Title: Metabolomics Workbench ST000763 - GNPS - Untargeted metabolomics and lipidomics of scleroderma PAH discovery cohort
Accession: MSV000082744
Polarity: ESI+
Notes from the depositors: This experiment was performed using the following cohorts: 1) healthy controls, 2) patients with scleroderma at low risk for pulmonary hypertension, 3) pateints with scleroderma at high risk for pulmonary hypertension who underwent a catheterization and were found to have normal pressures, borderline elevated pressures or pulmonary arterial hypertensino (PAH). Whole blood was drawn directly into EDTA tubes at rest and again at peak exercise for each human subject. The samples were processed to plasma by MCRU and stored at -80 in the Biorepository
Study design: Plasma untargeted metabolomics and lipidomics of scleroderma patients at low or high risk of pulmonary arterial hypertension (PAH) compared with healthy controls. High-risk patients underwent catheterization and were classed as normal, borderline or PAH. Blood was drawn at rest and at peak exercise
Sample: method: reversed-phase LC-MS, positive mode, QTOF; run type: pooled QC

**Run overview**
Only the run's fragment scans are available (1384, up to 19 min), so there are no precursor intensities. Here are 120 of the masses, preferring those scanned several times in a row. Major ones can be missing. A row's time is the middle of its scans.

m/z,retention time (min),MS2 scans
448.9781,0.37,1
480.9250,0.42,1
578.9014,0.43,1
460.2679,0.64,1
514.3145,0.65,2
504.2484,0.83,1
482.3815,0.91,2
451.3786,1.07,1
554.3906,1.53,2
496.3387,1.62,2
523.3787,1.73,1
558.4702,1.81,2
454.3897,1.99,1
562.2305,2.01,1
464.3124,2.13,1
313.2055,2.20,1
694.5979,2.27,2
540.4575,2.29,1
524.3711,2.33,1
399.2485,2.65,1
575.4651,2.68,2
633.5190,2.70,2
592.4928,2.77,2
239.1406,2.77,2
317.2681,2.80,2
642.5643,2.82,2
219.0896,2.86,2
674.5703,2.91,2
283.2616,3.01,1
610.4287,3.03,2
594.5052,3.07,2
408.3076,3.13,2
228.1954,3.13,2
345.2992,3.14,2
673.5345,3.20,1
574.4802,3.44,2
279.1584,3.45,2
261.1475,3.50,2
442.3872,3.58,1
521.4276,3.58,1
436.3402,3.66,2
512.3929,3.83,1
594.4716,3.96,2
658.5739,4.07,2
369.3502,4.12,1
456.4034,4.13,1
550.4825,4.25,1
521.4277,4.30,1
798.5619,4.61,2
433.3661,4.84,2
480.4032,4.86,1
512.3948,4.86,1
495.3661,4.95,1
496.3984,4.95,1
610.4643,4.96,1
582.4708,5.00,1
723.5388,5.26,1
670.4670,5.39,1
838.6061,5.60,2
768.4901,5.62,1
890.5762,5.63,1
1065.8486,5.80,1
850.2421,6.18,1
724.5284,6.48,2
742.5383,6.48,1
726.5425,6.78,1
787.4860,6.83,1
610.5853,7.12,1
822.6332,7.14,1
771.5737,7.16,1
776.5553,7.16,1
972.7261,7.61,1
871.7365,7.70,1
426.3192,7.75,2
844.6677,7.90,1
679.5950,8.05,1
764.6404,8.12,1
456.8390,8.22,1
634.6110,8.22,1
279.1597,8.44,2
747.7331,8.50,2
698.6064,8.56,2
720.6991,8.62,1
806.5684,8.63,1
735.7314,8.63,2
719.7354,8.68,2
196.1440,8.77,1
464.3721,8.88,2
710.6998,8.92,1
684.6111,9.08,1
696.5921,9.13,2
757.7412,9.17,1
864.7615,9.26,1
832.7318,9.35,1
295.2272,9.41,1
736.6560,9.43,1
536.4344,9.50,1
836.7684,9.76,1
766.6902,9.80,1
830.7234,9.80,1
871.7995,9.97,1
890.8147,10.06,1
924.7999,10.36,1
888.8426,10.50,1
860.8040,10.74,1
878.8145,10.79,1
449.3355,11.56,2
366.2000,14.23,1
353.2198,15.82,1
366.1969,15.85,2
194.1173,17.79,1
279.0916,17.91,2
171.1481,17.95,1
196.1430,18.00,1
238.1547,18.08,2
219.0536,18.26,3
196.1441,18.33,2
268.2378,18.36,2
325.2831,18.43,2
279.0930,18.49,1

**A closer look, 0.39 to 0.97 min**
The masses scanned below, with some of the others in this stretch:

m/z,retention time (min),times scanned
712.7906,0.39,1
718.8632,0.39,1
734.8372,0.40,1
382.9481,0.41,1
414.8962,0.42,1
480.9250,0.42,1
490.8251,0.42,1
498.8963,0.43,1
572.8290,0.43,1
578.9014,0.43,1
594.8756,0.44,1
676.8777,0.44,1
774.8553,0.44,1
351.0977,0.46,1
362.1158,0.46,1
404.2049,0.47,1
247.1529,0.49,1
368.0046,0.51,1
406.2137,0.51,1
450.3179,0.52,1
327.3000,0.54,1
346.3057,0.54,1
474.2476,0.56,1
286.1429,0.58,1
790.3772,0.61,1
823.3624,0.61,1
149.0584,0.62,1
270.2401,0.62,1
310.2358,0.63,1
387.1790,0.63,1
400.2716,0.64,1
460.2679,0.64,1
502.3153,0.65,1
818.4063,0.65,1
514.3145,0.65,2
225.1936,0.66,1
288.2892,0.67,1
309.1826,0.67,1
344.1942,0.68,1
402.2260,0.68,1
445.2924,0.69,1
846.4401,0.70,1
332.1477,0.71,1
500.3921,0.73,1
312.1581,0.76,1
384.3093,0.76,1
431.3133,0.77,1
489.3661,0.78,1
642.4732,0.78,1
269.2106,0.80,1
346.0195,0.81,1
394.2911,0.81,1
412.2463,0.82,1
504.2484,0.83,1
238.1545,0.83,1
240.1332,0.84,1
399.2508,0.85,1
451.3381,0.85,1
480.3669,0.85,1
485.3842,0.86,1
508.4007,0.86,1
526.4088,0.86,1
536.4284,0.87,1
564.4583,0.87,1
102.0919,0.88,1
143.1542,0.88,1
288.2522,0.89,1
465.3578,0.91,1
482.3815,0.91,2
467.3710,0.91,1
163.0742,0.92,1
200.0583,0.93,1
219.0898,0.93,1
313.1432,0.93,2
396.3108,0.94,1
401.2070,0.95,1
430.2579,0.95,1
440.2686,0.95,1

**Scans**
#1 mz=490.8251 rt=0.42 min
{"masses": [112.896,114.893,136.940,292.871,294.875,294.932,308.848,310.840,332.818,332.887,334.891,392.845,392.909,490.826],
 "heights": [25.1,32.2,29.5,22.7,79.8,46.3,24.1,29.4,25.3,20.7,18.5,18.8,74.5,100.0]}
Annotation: Likely inorganic or metal-containing ion.

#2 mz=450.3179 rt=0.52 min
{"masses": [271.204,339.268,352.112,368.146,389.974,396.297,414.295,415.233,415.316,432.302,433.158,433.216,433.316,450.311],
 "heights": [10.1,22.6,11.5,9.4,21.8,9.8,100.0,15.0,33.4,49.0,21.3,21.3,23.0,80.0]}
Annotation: Best ion formula, uncertain: C26H44NO5+.

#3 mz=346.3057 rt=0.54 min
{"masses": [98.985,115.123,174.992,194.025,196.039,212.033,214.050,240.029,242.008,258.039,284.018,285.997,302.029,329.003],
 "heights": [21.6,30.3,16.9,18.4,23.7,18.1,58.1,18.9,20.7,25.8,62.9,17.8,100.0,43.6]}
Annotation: By mass alone: 115.123 C6H15N2+. No formula scored well. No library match.

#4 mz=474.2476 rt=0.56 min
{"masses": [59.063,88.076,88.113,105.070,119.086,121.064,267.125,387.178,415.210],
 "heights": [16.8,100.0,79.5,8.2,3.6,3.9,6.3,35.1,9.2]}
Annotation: By mass alone: 105.070 C8H9+, 88.113 C5H14N+, 88.076 C4H10NO+. Candidate ion formulas, none certain: C26H36NO7+ 0.50. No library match.

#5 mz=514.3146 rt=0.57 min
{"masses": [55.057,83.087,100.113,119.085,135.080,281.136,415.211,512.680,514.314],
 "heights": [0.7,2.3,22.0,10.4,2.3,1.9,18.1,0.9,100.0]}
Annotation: Candidate ion formulas, none certain: C30H44NO6+ 0.61. Under C30H44NO6+: peaks explained: 415.211 C24H31O6+, 135.080 C9H11O+, 119.085 C9H11+, 100.113 C6H14N+, 83.087 C6H11+. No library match.

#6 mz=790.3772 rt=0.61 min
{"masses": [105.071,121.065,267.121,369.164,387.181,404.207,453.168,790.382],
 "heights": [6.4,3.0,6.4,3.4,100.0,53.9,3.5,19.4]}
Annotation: [2M+NH4]+ of C22H26O6; best candidate, uncertain: Cc1ccc(C2OC3COC(c4ccc(C)cc4)OC3C(C(O)CO)O2)cc1. Another ion of the same compound would help confirm this.
Peak assignments: 267.121 C14H19O5+; 387.181 C22H27O6+; 404.207 C22H30NO6+; 790.382 precursor

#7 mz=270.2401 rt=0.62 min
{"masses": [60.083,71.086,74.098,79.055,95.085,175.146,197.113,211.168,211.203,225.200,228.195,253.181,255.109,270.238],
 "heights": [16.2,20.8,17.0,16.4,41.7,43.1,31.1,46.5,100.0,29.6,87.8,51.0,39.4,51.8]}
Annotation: Neutral losses: C3H9N to 211.168. No formula scored well. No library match.

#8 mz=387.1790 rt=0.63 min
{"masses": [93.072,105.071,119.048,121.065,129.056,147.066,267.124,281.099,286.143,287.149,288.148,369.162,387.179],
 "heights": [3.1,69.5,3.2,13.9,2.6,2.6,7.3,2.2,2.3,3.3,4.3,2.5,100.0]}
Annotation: Appears at about the same time as scan 6, and the two masses fit one molecule, C22H26O6, as [2M+NH4]+ there and [M+H]+ here. [M+H]+ of C22H26O6; best candidate, uncertain: Cc1ccc(C2OC3COC(c4ccc(C)cc4)OC3C(C(O)CO)O2)cc1. This scan alone may not settle the call.
Ranked candidates for C22H26O6 [M+H]+: Cc1ccc(C2OC3COC(c4ccc(C)cc4)OC3C(C(O)CO)O2)cc1 0.56; Cc1ccc(COC2OC3COC(c4ccc(C)cc4)OC3C(O)C2O)cc1 0.04; not listed 0.40
Peak assignments: 105.071 C8H9+; 119.048 C8H7O+; 121.065 C8H9O+; 267.124 C14H19O5+; 287.149 C14H23O6+; 387.179 precursor

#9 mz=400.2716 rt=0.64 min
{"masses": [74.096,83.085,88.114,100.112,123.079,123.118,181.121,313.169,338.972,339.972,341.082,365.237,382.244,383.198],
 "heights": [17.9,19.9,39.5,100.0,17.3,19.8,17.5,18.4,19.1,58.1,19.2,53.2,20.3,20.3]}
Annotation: Neutral losses: H2O + NH3 to 365.237. By mass alone: 100.112 C6H14N+, 83.085 C6H11+, 74.096 C4H12N+. No formula scored well. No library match.

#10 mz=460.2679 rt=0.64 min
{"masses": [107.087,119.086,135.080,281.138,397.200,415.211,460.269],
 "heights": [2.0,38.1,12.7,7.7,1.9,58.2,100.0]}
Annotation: Best ion formula, uncertain: C26H38NO6+.
Peak assignments: 119.086 C9H11+; 135.080 C9H11O+; 281.138 C15H21O5+; 415.211 C24H31O6+; 460.269 precursor

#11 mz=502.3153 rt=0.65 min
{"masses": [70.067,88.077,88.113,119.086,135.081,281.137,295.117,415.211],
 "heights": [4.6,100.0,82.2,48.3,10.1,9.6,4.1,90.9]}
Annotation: By mass alone: 135.081 C9H11O+, 119.086 C9H11+, 88.077 C4H10NO+. No formula scored well. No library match.

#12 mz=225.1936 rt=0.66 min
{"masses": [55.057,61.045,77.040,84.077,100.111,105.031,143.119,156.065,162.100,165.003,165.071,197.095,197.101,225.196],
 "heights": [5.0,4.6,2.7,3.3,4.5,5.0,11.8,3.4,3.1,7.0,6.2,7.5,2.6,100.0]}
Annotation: By mass alone: 100.111 C6H14N+. No formula scored well. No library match.

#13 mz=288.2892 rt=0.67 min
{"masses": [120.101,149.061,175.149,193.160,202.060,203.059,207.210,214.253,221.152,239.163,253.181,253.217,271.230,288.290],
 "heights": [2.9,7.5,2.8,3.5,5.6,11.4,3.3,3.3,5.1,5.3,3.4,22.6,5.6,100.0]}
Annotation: By mass alone: 120.101 C5H14NO2+. No formula scored well. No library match.

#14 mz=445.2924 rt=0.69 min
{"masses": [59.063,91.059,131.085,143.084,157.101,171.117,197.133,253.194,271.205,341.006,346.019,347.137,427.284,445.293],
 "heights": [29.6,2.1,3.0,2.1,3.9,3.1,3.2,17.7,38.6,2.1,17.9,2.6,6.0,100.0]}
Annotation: Likely formula C27H40O5 ([M+H]+, ion C27H41O5+).
Peak assignments: 131.085 C10H11+; 157.101 C12H13+; 171.117 C13H15+; 197.133 C15H17+; 253.194 C19H25+; 271.205 C19H27O+; 427.284 C27H39O4+; 445.293 precursor

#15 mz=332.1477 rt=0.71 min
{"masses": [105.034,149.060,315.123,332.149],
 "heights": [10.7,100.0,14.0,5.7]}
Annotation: [M+NH4]+ of C18H18O5, probably Diethylene glycol dibenzoate, O=C(OCCOCCOC(=O)c1ccccc1)c1ccccc1.
Ranked candidates for C18H18O5 [M+NH4]+: Diethylene glycol dibenzoate, O=C(OCCOCCOC(=O)c1ccccc1)c1ccccc1 0.87; not listed 0.13
Peak assignments: 105.034 C7H5O+ benzoyl; 149.060 C9H9O2+ (piece *CCOC(=O)c1ccccc1); 315.123 C18H19O5+; 332.149 precursor

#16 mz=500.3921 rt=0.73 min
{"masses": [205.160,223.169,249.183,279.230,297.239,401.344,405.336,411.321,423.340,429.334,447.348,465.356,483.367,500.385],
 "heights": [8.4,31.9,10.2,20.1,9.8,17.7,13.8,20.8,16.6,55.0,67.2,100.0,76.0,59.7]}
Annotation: Neutral losses: NH3 to 483.367, H2O + NH3 to 465.356. No formula scored well. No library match.

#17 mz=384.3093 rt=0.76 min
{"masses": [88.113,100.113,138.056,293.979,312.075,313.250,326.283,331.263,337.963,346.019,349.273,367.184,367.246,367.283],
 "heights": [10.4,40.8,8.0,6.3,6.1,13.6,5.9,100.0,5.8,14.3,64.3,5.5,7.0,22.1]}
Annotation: Ion formula C22H42NO4+; adduct and structure open.
Peak assignments: 331.263 C22H35O2+; 349.273 C22H37O3+; 367.283 C22H39O4+

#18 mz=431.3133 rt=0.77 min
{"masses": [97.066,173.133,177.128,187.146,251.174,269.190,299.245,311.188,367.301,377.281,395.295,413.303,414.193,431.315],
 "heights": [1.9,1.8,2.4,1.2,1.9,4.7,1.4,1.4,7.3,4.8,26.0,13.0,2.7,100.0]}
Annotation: Ion formula C27H43O4+; adduct and structure open. This scan alone may not settle the call.
Peak assignments: 173.133 C13H17+; 177.128 C12H17O+; 269.190 C19H25O+; 367.301 C26H39O+; 395.295 C27H39O2+; 431.315 precursor

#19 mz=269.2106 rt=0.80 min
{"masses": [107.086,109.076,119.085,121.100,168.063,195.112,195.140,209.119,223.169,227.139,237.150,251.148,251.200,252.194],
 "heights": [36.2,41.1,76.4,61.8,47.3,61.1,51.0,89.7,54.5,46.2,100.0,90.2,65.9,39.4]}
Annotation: Neutral losses: H2O to 251.200, C2H6O to 223.169. By mass alone: 107.086 C8H11+. No formula scored well. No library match.

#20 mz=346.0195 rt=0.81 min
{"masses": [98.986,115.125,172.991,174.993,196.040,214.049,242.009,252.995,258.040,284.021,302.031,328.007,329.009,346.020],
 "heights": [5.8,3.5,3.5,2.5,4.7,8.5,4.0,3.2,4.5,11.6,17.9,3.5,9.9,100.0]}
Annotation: Likely metal adduct ion.

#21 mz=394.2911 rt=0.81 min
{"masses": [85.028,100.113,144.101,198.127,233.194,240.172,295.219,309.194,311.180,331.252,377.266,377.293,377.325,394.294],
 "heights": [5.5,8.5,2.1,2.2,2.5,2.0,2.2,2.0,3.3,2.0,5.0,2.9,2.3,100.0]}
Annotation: Neutral losses: NH3 to 377.266. By mass alone: 100.113 C6H14N+, 85.028 C4H5O2+. No formula scored well. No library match.

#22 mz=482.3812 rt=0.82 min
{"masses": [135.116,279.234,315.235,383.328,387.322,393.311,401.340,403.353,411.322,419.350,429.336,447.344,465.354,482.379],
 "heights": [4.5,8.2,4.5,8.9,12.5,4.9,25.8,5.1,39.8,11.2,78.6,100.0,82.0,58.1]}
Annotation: Neutral losses: NH3 to 465.354, H2O + NH3 to 447.344. Candidate ion formulas, none certain: C26H53NNaO5+ 0.10. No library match.

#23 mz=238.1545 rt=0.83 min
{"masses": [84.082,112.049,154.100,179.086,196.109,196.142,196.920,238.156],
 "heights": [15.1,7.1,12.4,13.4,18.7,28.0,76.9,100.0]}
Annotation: Best ion formula, uncertain: C12H20N3O2+. Another ion of the same compound would help confirm this.

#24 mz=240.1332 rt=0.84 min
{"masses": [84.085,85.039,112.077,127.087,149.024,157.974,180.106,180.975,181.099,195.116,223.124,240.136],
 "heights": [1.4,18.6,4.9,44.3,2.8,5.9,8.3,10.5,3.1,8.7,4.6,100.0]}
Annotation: By mass alone: 85.039 C3H5N2O+. Candidate ion formulas, none certain: C11H18N3O3+ 0.13. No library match.

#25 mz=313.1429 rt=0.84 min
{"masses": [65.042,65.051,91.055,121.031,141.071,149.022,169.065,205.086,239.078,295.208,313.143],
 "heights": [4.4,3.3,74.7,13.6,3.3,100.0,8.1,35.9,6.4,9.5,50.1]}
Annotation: Ion formula C19H21O4+; adduct and structure open. This scan alone may not settle the call.

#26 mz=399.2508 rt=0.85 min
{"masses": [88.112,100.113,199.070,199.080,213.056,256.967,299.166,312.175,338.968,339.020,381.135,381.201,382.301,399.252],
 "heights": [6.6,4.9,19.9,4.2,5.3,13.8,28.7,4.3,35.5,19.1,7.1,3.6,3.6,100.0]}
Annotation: Best ion formula, uncertain: C18H40O7P+. This scan alone may not settle the call.

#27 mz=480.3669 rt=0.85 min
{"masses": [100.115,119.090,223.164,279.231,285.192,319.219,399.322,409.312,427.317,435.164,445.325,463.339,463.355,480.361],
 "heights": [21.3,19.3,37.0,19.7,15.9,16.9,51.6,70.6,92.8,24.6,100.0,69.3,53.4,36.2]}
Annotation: Best ion formula, uncertain: C28H50NO5+. Another ion of the same compound would help confirm this.

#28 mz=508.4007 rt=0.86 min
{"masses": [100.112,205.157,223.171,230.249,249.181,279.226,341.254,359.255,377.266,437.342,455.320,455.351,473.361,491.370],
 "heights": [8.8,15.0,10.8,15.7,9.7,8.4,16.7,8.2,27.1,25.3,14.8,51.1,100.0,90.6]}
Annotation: Likely formula C30H50O5 ([M+NH4]+, ion C30H54NO5+). This scan alone may not settle the call.
Peak assignments: 223.171 C14H23O2+; 230.249 C14H32NO+; 377.266 C23H37O4+; 437.342 C30H45O2+; 455.351 C30H47O3+; 473.361 C30H49O4+

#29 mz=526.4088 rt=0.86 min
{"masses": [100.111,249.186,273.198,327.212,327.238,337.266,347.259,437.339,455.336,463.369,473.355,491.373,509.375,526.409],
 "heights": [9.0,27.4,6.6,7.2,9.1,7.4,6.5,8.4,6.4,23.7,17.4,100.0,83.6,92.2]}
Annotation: Best ion formula, uncertain: C30H56NO6+. Another ion of the same compound would help confirm this.
Peak assignments: 249.186 C16H25O2+; 437.339 C30H45O2+; 455.336 C26H47O6+; 463.369 C28H49NO4+•; 491.373 C30H51O5+; 526.409 precursor

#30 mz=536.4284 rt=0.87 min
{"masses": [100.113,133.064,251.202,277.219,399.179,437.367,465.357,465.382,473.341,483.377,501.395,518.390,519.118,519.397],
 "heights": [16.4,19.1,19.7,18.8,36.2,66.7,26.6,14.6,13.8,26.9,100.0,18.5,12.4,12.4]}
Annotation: Best ion formula, uncertain: C32H58NO5+.
Peak assignments: 100.113 C6H14N+; 133.064 C9H9O+; 251.202 C16H27O2+; 437.367 C30H47NO+•; 465.357 C28H49O5+; 465.382 C28H51NO4+•; 501.395 C32H53O4+

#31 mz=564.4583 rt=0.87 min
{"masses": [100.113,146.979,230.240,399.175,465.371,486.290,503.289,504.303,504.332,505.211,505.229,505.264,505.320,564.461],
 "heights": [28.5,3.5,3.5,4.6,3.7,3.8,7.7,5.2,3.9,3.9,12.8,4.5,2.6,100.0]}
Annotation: By mass alone: 100.113 C6H14N+. No formula scored well. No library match.

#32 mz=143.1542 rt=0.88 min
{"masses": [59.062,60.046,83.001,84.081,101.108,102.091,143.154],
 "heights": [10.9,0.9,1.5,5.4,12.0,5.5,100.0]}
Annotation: Likely formula C8H18N2 ([M+H]+, ion C8H19N2+).

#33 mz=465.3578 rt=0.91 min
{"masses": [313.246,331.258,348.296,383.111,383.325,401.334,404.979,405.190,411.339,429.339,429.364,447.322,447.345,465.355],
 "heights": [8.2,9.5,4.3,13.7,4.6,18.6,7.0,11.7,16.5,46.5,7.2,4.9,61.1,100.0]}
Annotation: Ion formula C28H49O5+; adduct and structure open.
Peak assignments: 429.339 C28H45O3+; 447.345 C28H47O4+; 465.355 precursor

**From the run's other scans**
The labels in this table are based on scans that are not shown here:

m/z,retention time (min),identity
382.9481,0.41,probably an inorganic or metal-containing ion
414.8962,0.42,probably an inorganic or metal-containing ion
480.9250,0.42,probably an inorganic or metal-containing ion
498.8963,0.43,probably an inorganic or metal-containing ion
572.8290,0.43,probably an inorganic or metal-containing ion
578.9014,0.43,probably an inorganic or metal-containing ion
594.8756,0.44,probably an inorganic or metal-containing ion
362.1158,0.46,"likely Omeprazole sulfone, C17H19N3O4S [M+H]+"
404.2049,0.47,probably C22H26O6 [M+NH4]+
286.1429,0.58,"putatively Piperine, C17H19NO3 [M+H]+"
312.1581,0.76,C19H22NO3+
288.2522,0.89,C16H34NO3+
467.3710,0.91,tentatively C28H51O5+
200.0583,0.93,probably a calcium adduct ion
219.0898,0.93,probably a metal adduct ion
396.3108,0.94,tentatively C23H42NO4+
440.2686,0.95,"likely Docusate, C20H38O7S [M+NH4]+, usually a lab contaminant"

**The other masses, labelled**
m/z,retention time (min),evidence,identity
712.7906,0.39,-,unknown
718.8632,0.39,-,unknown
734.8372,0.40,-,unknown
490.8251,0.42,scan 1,probably an inorganic or metal-containing ion
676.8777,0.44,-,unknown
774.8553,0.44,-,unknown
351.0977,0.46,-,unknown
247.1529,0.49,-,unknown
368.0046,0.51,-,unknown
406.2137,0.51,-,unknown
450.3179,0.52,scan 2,tentatively C26H44NO5+
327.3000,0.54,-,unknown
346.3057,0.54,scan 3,unknown
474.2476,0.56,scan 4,unknown
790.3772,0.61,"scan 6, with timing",probably [2M+NH4]+ of the molecule that gives 387.1790 (C22H26O6)
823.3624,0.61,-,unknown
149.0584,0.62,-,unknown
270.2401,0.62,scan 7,unknown
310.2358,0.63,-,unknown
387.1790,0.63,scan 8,"tentatively Cc1ccc(C2OC3COC(c4ccc(C)cc4)OC3C(C(O)CO)O2)cc1, C22H26O6 [M+H]+"
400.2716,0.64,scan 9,unknown
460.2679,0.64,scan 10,tentatively C26H38NO6+
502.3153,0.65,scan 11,unknown
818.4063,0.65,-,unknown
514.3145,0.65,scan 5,unknown
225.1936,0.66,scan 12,unknown
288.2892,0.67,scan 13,unknown
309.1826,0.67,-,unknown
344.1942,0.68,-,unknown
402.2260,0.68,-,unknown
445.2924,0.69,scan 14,probably C27H40O5 [M+H]+
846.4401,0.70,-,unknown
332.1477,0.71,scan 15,"likely Diethylene glycol dibenzoate, C18H18O5 [M+NH4]+, usually a lab contaminant"
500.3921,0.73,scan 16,unknown
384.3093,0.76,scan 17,C22H42NO4+
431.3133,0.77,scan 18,probably C27H43O4+
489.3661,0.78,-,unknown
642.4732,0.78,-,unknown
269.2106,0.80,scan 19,unknown
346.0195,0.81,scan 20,probably a metal adduct ion
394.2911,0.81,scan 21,unknown
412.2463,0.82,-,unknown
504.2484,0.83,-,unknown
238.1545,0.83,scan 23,tentatively C12H20N3O2+
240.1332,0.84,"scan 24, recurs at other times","unknown (perhaps background, or a peak's tail)"
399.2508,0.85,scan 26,tentatively C18H40O7P+
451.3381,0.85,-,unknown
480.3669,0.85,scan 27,tentatively C28H50NO5+
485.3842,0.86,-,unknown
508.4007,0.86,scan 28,probably C30H50O5 [M+NH4]+
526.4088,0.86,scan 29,tentatively C30H56NO6+
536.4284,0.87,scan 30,tentatively C32H58NO5+
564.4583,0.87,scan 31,unknown
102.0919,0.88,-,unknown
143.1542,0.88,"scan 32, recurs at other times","probably C8H18N2 [M+H]+ (perhaps background, or a peak's tail)"
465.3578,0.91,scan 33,C28H49O5+
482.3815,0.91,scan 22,unknown
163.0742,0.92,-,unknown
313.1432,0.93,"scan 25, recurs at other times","probably C19H21O4+ (perhaps background, or a peak's tail)"
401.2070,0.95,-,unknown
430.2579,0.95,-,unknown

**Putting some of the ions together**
- At 0.63 min, 2 masses probably come from one molecule, tentatively Cc1ccc(C2OC3COC(c4ccc(C)cc4)OC3C(C(O)CO)O2)cc1 (C22H26O6): 387.1790 [M+H]+ and 790.3772 [2M+NH4]+.